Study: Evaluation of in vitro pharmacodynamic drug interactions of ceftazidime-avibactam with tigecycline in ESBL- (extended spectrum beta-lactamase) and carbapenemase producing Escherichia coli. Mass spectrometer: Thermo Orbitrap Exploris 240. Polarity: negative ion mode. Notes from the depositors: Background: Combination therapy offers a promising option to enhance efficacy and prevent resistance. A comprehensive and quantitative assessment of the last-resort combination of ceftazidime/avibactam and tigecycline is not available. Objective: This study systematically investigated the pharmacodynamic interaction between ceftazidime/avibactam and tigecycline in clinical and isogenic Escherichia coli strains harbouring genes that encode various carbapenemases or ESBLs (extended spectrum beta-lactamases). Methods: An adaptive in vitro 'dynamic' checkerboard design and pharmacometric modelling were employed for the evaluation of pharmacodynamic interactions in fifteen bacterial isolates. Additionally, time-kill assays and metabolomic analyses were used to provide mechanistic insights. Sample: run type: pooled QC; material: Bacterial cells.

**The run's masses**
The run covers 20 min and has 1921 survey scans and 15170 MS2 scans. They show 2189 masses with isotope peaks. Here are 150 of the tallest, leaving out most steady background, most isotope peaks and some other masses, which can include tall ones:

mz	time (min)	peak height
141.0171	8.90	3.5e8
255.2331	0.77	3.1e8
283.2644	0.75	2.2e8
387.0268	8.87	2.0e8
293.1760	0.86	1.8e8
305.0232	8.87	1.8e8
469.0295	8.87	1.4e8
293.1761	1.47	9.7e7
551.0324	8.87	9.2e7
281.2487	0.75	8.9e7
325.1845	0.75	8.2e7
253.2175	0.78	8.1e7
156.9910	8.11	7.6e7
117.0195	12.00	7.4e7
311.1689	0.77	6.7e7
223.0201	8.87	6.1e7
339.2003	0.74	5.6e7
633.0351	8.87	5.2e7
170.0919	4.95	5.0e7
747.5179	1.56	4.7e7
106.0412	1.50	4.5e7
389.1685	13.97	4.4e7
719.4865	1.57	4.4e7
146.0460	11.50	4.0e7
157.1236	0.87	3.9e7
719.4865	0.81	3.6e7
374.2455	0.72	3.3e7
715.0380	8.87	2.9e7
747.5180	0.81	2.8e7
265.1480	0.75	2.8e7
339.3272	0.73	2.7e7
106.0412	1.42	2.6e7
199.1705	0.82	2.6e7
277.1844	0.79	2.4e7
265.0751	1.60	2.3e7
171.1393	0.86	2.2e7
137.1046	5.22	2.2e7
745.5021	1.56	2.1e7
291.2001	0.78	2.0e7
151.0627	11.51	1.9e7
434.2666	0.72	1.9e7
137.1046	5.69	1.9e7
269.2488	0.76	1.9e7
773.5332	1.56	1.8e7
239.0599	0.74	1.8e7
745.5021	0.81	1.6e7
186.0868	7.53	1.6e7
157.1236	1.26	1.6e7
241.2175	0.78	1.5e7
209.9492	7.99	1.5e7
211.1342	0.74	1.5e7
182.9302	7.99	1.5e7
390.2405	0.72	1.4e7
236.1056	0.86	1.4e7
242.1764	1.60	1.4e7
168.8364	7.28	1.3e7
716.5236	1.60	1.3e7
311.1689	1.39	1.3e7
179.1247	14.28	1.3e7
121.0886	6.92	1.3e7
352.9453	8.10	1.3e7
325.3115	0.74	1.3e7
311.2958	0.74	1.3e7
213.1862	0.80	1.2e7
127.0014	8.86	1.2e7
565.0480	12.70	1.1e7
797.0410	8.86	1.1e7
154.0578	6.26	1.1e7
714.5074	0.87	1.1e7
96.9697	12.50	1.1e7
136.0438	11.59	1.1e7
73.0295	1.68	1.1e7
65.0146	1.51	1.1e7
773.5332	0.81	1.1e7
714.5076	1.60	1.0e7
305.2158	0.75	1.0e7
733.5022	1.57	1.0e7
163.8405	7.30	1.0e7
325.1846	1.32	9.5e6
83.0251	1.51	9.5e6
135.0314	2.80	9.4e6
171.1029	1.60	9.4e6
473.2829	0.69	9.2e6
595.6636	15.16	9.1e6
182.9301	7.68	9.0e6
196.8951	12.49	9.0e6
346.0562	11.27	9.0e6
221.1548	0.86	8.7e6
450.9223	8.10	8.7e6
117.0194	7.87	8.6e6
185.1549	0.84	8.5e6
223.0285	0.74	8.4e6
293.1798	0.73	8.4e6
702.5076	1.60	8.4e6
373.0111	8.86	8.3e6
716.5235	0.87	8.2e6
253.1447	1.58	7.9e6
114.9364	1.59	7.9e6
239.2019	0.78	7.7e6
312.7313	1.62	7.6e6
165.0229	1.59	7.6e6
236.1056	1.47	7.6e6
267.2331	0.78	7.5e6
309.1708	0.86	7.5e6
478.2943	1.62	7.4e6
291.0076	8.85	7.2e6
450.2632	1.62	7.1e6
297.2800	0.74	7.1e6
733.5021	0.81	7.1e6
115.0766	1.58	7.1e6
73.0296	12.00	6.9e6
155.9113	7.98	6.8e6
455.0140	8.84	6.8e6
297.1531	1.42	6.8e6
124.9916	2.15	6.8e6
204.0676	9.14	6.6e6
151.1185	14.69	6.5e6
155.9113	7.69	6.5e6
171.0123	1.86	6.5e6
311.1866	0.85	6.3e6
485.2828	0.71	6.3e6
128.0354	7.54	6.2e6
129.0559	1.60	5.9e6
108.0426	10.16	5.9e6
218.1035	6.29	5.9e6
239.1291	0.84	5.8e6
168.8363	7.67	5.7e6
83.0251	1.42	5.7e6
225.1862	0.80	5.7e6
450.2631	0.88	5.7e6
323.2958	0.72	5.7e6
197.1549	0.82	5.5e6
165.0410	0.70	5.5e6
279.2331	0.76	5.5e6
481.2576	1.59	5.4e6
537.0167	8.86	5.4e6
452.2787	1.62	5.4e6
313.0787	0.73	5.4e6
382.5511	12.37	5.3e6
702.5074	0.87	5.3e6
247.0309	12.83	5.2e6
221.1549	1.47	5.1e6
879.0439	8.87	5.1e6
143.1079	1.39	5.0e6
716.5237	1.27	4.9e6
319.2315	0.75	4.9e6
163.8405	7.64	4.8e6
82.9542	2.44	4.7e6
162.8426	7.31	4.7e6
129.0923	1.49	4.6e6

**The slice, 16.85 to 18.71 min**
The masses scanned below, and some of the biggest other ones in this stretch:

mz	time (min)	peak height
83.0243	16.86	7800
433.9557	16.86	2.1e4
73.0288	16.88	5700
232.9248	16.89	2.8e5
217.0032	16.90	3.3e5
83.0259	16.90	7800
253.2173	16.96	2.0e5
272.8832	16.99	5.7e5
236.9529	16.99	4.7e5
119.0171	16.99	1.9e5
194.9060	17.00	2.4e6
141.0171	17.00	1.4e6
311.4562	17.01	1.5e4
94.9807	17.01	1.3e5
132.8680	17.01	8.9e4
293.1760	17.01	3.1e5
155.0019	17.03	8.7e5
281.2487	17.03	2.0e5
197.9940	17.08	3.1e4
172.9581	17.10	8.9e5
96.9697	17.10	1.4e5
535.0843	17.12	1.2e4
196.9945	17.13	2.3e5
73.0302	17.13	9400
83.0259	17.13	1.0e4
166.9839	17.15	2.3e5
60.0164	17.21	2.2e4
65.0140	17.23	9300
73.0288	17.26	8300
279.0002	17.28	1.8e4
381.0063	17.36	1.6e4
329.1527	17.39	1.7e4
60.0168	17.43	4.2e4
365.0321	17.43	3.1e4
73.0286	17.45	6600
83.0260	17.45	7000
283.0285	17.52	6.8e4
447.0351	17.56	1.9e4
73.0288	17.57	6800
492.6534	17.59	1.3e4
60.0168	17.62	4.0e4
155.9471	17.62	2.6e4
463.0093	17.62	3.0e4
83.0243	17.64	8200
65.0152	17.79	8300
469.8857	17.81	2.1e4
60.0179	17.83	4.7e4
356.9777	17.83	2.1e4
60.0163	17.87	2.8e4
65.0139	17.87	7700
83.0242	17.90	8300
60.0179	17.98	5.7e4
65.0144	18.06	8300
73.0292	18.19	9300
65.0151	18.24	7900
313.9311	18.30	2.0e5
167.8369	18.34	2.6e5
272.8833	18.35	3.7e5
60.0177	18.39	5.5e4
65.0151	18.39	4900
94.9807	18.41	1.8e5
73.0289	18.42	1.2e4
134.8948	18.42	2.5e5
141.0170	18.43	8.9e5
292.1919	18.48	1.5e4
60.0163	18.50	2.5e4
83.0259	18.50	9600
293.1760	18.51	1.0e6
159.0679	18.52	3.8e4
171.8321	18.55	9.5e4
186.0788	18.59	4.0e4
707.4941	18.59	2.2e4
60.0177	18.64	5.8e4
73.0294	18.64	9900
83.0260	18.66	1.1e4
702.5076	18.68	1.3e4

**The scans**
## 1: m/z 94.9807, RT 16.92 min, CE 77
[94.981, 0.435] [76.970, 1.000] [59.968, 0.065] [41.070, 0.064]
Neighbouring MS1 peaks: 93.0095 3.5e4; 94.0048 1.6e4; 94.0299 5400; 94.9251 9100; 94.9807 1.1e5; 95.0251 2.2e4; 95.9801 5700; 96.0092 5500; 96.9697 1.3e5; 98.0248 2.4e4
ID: The ion is CH3O3S-. A better scan would help confirm this.
Candidates for CH4O3S [M-H]-, with the chance of each: Methanesulfonic acid, CS(=O)(=O)O: 0.23 | C=S(=O)(O)O: 0.03 | something else: 0.74
Peaks: 76.970 CHO2S- | 94.981 CH3O3S- precursor

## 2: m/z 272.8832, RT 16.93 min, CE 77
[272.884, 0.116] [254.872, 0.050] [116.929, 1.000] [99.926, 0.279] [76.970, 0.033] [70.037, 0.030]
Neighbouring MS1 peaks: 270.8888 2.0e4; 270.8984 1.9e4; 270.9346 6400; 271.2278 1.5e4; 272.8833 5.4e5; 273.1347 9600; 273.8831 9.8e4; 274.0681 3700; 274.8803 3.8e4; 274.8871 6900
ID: Likely inorganic or metal-containing ion. A better scan would help confirm this.

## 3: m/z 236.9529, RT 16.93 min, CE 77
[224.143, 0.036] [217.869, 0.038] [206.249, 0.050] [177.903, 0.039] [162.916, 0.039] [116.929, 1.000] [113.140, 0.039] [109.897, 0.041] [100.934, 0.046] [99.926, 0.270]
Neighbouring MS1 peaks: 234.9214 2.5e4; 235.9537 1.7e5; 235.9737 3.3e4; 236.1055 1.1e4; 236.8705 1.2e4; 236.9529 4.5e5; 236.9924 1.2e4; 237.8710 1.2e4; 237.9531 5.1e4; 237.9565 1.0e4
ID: Likely inorganic or metal-containing ion. A better scan would help confirm this.

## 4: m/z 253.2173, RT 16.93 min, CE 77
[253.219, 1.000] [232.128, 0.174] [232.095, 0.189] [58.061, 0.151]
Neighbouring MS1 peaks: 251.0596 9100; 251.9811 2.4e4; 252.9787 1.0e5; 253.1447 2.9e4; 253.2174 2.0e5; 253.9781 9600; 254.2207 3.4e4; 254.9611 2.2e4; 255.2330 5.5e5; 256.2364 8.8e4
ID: The ion is C16H29O2-.

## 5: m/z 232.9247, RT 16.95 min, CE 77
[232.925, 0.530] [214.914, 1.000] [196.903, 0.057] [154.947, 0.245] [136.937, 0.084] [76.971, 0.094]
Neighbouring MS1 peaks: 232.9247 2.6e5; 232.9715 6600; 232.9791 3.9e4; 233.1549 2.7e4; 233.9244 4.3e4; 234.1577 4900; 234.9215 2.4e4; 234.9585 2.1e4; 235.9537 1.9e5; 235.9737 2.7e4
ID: Likely inorganic or metal-containing ion.

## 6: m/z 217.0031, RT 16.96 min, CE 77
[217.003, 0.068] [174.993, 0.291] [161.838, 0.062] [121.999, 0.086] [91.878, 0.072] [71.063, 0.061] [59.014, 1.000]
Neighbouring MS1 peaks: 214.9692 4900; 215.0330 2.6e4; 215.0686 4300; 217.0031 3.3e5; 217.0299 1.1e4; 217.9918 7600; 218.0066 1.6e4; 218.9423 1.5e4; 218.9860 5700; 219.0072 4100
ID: Precursor loses C2H2O to 174.993. Formula candidates: C4H11O6P2- 0.13.

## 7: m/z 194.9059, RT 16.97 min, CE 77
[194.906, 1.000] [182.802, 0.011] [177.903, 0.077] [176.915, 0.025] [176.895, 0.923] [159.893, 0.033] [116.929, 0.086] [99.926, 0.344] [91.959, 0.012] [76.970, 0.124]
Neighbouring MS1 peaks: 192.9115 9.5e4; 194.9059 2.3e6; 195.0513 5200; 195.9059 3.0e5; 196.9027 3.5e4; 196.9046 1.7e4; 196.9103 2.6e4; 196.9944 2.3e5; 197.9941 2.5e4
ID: Likely inorganic or metal-containing ion.

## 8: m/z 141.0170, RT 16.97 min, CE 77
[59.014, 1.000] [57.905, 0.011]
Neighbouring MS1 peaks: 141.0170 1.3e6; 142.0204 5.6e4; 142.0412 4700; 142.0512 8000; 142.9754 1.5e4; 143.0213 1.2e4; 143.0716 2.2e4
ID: Best ion formula, uncertain: C4H6NaO4-. This ion alone may not settle the call.
Peaks: 59.014 C2H3O2-

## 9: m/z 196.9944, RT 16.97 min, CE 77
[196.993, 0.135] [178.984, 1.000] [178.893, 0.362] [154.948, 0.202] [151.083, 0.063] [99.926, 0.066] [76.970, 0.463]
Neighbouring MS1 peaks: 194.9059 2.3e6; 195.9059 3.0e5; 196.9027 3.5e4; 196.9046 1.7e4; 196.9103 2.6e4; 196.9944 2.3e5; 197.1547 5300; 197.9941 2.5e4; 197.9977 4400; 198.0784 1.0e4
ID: Likely inorganic or metal-containing ion.

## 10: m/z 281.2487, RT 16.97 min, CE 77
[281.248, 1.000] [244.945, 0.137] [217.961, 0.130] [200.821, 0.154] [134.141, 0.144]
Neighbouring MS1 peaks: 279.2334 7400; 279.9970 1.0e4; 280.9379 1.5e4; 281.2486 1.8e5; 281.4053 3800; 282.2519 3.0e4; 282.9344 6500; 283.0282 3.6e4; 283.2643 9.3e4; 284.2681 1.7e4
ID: The ion is C18H33O2-.

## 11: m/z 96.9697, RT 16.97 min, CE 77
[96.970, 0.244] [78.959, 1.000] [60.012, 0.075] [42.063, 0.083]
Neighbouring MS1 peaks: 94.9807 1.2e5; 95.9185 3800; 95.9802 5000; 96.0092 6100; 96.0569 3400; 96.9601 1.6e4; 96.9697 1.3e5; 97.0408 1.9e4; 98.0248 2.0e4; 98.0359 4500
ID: Best ion formula, uncertain: CH2ClO3-. A better scan would help confirm this.
Candidates for CH3ClO3 [M-H]-, with the chance of each: chloromethanetriol, OC(O)(O)Cl: 0.23 | something else: 0.77
Peaks: 78.959 CClO2- | 96.970 CH2ClO3- precursor

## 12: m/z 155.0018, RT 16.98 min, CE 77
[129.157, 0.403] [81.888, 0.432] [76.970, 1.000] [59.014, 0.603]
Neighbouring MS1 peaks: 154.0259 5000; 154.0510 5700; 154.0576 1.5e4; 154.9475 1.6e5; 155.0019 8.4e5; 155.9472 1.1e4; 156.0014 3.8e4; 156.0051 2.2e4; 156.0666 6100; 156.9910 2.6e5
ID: Best ion formula, uncertain: C3H7O5S-.
Peaks: 59.014 C2H3O2- | 76.970 CHO2S-

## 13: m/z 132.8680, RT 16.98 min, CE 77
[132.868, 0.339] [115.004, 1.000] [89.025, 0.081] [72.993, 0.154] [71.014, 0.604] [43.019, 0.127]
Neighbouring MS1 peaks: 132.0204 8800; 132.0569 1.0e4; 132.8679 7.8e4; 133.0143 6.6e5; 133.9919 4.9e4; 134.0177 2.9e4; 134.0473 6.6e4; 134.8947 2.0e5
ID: Unknown. The spectrum may be mixed.

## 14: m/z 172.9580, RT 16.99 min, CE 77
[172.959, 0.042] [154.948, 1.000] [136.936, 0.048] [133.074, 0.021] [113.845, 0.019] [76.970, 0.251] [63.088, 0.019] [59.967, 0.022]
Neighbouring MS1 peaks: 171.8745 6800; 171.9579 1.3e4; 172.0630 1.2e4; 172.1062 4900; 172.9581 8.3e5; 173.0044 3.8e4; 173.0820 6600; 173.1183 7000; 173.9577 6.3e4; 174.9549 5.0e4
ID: Precursor loses H2O to 154.948. Formula candidates: C5H2ClN2OS- 0.50.

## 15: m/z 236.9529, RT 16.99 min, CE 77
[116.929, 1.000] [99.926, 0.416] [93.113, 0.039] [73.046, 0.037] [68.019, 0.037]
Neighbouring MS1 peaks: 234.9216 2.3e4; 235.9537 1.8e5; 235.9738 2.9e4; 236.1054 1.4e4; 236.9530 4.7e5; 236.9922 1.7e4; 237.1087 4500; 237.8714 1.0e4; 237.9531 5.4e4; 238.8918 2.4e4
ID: Likely inorganic or metal-containing ion.

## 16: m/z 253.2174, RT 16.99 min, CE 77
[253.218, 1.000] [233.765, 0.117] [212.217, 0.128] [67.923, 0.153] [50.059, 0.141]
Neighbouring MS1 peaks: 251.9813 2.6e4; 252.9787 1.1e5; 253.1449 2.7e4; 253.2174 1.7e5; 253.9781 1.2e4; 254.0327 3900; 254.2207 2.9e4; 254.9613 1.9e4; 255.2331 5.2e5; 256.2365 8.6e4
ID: The ion is C16H29O2-.

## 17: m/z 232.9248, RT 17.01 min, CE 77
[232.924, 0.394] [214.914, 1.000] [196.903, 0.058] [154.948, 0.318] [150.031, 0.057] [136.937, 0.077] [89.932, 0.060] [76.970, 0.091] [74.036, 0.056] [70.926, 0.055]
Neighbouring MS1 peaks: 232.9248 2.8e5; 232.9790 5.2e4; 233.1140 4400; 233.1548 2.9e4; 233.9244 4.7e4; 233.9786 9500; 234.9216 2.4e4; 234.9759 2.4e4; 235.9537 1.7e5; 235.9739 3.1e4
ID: Likely inorganic or metal-containing ion.

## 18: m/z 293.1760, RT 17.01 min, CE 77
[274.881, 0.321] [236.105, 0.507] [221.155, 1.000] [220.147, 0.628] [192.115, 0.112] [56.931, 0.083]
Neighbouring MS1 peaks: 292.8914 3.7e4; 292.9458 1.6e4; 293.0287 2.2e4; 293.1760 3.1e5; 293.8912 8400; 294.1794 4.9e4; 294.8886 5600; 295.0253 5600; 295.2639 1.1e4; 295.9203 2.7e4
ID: Formula candidates: C17H25O4- 0.89. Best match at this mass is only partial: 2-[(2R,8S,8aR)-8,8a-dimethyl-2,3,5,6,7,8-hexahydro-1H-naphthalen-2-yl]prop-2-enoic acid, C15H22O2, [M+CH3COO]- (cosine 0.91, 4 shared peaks).

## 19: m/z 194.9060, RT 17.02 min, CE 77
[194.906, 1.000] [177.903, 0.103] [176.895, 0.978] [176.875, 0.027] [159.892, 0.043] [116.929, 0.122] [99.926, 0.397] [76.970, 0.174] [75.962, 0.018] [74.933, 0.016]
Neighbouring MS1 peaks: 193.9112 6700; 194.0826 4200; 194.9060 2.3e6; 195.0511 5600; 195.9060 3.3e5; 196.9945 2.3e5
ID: Likely inorganic or metal-containing ion.

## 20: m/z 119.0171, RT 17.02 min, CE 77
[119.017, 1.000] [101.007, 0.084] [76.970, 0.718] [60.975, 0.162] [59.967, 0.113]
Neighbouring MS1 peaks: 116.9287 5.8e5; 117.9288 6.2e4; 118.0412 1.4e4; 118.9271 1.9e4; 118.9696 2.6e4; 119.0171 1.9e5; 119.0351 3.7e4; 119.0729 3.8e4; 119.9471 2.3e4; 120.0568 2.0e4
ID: Best ion formula, uncertain: C4H7O2S-. Likely class: Sulfonyls.
Peaks: 60.975 CHOS- | 76.970 CHO2S- | 101.007 C4H5OS- | 119.017 C4H7O2S- precursor

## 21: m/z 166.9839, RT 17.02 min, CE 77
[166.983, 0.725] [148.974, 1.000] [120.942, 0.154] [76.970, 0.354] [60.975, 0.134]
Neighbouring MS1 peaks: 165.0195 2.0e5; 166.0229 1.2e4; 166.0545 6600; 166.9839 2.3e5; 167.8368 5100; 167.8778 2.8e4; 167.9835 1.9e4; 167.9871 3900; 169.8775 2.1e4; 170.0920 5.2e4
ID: Likely inorganic or metal-containing ion.

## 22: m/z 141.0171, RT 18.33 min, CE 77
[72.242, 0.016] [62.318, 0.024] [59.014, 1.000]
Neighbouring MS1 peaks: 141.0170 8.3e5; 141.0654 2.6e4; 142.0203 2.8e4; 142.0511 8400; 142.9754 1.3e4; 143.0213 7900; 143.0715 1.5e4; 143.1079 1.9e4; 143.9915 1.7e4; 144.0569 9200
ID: Best ion formula, uncertain: C4H6NaO4-. This ion alone may not settle the call.
Peaks: 59.014 C2H3O2-

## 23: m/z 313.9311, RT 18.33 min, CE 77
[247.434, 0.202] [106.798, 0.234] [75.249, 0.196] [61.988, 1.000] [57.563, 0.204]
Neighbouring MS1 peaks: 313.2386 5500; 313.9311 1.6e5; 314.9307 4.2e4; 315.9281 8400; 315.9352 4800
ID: Likely inorganic or metal-containing ion. A better scan would help confirm this.

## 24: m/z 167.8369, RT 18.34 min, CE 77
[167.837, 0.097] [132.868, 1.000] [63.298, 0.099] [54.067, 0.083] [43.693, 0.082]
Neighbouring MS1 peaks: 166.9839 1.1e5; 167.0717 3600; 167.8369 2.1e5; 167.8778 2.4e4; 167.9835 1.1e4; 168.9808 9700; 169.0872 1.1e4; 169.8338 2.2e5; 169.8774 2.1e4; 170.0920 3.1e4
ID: Likely inorganic or metal-containing ion. A better scan would help confirm this.

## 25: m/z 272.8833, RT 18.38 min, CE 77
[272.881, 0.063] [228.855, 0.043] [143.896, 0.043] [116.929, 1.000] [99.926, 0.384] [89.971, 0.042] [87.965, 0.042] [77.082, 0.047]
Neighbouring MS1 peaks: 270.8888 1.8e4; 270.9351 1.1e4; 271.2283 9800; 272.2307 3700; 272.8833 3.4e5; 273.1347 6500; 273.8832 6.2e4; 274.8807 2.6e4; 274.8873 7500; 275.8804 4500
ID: Likely inorganic or metal-containing ion.

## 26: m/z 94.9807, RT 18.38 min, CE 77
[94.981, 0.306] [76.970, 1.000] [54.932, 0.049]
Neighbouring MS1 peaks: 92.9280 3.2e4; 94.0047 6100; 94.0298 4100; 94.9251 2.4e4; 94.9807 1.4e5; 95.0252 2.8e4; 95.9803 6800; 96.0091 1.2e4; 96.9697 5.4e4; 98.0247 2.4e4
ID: Ion CH3O3S-, likely [M-H]- of CH4O3S; structure open. A better scan would help confirm this.
Candidates for CH4O3S [M-H]-, with the chance of each: Methanesulfonic acid, CS(=O)(=O)O: 0.29 | C=S(=O)(O)O: 0.05 | hydroxymethanesulfinic acid, O=S(O)CO: 0.03 | something else: 0.63
Peaks: 76.970 CHO2S- | 94.981 CH3O3S- precursor

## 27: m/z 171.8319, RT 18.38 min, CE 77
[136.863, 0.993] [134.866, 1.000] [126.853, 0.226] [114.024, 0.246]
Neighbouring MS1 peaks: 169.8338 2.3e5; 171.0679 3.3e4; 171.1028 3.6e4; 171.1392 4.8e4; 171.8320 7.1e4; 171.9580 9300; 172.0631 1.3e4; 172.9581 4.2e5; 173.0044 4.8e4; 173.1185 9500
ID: Likely inorganic or metal-containing ion.

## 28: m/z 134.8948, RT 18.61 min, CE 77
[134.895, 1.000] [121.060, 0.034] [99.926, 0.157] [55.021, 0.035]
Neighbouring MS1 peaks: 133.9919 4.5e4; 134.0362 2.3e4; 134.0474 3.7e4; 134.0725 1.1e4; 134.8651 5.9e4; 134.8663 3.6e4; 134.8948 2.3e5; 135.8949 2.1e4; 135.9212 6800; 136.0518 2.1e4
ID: Likely inorganic or metal-containing ion. A better scan would help confirm this.

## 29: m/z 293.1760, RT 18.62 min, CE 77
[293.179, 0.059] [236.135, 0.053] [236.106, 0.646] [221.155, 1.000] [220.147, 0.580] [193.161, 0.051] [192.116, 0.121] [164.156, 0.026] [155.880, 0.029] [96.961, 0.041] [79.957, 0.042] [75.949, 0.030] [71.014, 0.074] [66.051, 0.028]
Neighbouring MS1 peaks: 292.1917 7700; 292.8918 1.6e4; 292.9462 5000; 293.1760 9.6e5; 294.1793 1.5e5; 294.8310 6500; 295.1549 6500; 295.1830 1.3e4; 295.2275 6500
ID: Likely CC(C)(C)C1=CC(O)(CCC(=O)O)C=C(C(C)(C)C)C1=O or a close isomer (C17H26O4, [M-H]-).
Candidates for C17H26O4 [M-H]-, with the chance of each: CC(C)(C)C1=CC(O)(CCC(=O)O)C=C(C(C)(C)C)C1=O: 0.43 | something else: 0.57
Peaks: 71.014 C3H3O2- | 192.116 C12H16O2-• | 193.161 C13H21O- | 220.147 C14H20O2-• | 221.155 C14H21O2- | 236.106 C13H16O4-• | 293.179 C17H25O4- precursor

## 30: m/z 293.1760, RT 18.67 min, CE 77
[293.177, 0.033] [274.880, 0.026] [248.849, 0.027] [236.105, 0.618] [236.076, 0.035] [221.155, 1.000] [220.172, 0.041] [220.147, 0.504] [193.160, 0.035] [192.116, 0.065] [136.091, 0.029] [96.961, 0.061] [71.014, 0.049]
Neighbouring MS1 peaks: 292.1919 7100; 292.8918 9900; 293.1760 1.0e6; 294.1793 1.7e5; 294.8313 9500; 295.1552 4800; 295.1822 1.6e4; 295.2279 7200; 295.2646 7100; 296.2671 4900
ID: Likely CC(C)(C)C1=CC(O)(CCC(=O)O)C=C(C(C)(C)C)C1=O or a close isomer (C17H26O4, [M-H]-). Likely class: Prenol lipids.
Candidates for C17H26O4 [M-H]-, with the chance of each: CC(C)(C)C1=CC(O)(CCC(=O)O)C=C(C(C)(C)C)C1=O: 0.44 | something else: 0.56
Peaks: 71.014 C3H3O2- | 220.147 C14H20O2-• | 221.155 C14H21O2- | 236.105 C13H16O4-• | 293.177 C17H25O4- precursor

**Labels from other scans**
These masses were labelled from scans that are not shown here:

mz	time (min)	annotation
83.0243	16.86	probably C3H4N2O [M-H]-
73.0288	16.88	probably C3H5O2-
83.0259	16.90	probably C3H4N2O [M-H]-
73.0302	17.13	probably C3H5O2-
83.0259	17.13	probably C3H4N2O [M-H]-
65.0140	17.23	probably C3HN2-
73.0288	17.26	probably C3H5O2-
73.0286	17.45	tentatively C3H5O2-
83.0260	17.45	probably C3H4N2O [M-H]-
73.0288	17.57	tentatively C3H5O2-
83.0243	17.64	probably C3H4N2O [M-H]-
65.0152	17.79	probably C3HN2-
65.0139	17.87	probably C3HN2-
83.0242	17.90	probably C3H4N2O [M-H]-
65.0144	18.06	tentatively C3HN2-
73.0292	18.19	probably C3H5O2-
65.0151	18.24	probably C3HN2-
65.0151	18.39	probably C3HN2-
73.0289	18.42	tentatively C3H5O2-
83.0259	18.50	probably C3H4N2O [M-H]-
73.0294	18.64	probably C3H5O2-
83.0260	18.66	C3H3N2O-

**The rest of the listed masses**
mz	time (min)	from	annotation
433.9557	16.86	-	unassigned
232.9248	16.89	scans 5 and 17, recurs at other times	probably an inorganic or metal-containing ion (perhaps background, or a peak's tail)
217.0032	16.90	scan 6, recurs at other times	unassigned (perhaps background, or a peak's tail)
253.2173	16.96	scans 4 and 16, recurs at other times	probably C16H29O2- (perhaps background, or a peak's tail)
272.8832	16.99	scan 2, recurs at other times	probably an inorganic or metal-containing ion (perhaps background, or a peak's tail)
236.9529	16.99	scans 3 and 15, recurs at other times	probably an inorganic or metal-containing ion (perhaps background, or a peak's tail)
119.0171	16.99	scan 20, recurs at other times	tentatively C4H7O2S- (perhaps background, or a peak's tail)
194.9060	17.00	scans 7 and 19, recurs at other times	probably an inorganic or metal-containing ion (perhaps background, or a peak's tail)
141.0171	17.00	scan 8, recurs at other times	tentatively C4H6NaO4- (perhaps background, or a peak's tail)
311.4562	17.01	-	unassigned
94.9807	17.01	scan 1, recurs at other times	probably CH3O3S- (perhaps background, or a peak's tail)
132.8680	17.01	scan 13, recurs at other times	unassigned (perhaps background, or a peak's tail)
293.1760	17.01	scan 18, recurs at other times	unassigned (perhaps background, or a peak's tail)
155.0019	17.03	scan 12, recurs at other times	tentatively C3H7O5S- (perhaps background, or a peak's tail)
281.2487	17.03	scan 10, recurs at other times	probably C18H33O2- (perhaps background, or a peak's tail)
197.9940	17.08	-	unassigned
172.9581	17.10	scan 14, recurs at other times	unassigned (perhaps background, or a peak's tail)
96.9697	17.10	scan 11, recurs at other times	tentatively CH2ClO3- (perhaps background, or a peak's tail)
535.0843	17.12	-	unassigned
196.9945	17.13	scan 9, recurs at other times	probably an inorganic or metal-containing ion (perhaps background, or a peak's tail)
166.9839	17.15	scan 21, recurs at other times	probably an inorganic or metal-containing ion (perhaps background, or a peak's tail)
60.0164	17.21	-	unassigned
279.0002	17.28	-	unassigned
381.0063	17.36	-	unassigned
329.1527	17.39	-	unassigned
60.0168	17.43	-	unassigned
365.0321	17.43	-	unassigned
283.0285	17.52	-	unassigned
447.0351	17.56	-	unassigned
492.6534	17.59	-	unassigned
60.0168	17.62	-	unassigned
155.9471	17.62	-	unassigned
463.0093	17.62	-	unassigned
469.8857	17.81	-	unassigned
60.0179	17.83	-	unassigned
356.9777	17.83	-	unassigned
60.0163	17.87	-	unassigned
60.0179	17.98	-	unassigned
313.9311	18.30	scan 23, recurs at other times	probably an inorganic or metal-containing ion (perhaps background, or a peak's tail)
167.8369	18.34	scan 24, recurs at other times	probably an inorganic or metal-containing ion (perhaps background, or a peak's tail)
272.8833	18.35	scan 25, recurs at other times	probably an inorganic or metal-containing ion (perhaps background, or a peak's tail)
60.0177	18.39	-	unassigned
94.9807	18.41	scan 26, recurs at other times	probably CH4O3S [M-H]- (perhaps background, or a peak's tail)
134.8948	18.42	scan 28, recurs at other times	probably an inorganic or metal-containing ion (perhaps background, or a peak's tail)
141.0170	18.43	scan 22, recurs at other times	tentatively C4H6NaO4- (perhaps background, or a peak's tail)
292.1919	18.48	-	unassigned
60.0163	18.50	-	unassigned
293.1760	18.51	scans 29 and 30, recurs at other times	likely CC(C)(C)C1=CC(O)(CCC(=O)O)C=C(C(C)(C)C)C1=O or an isomer, C17H26O4 [M-H]-, usually a lab contaminant (perhaps background, or a peak's tail)
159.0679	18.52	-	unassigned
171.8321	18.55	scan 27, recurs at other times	probably an inorganic or metal-containing ion (perhaps background, or a peak's tail)
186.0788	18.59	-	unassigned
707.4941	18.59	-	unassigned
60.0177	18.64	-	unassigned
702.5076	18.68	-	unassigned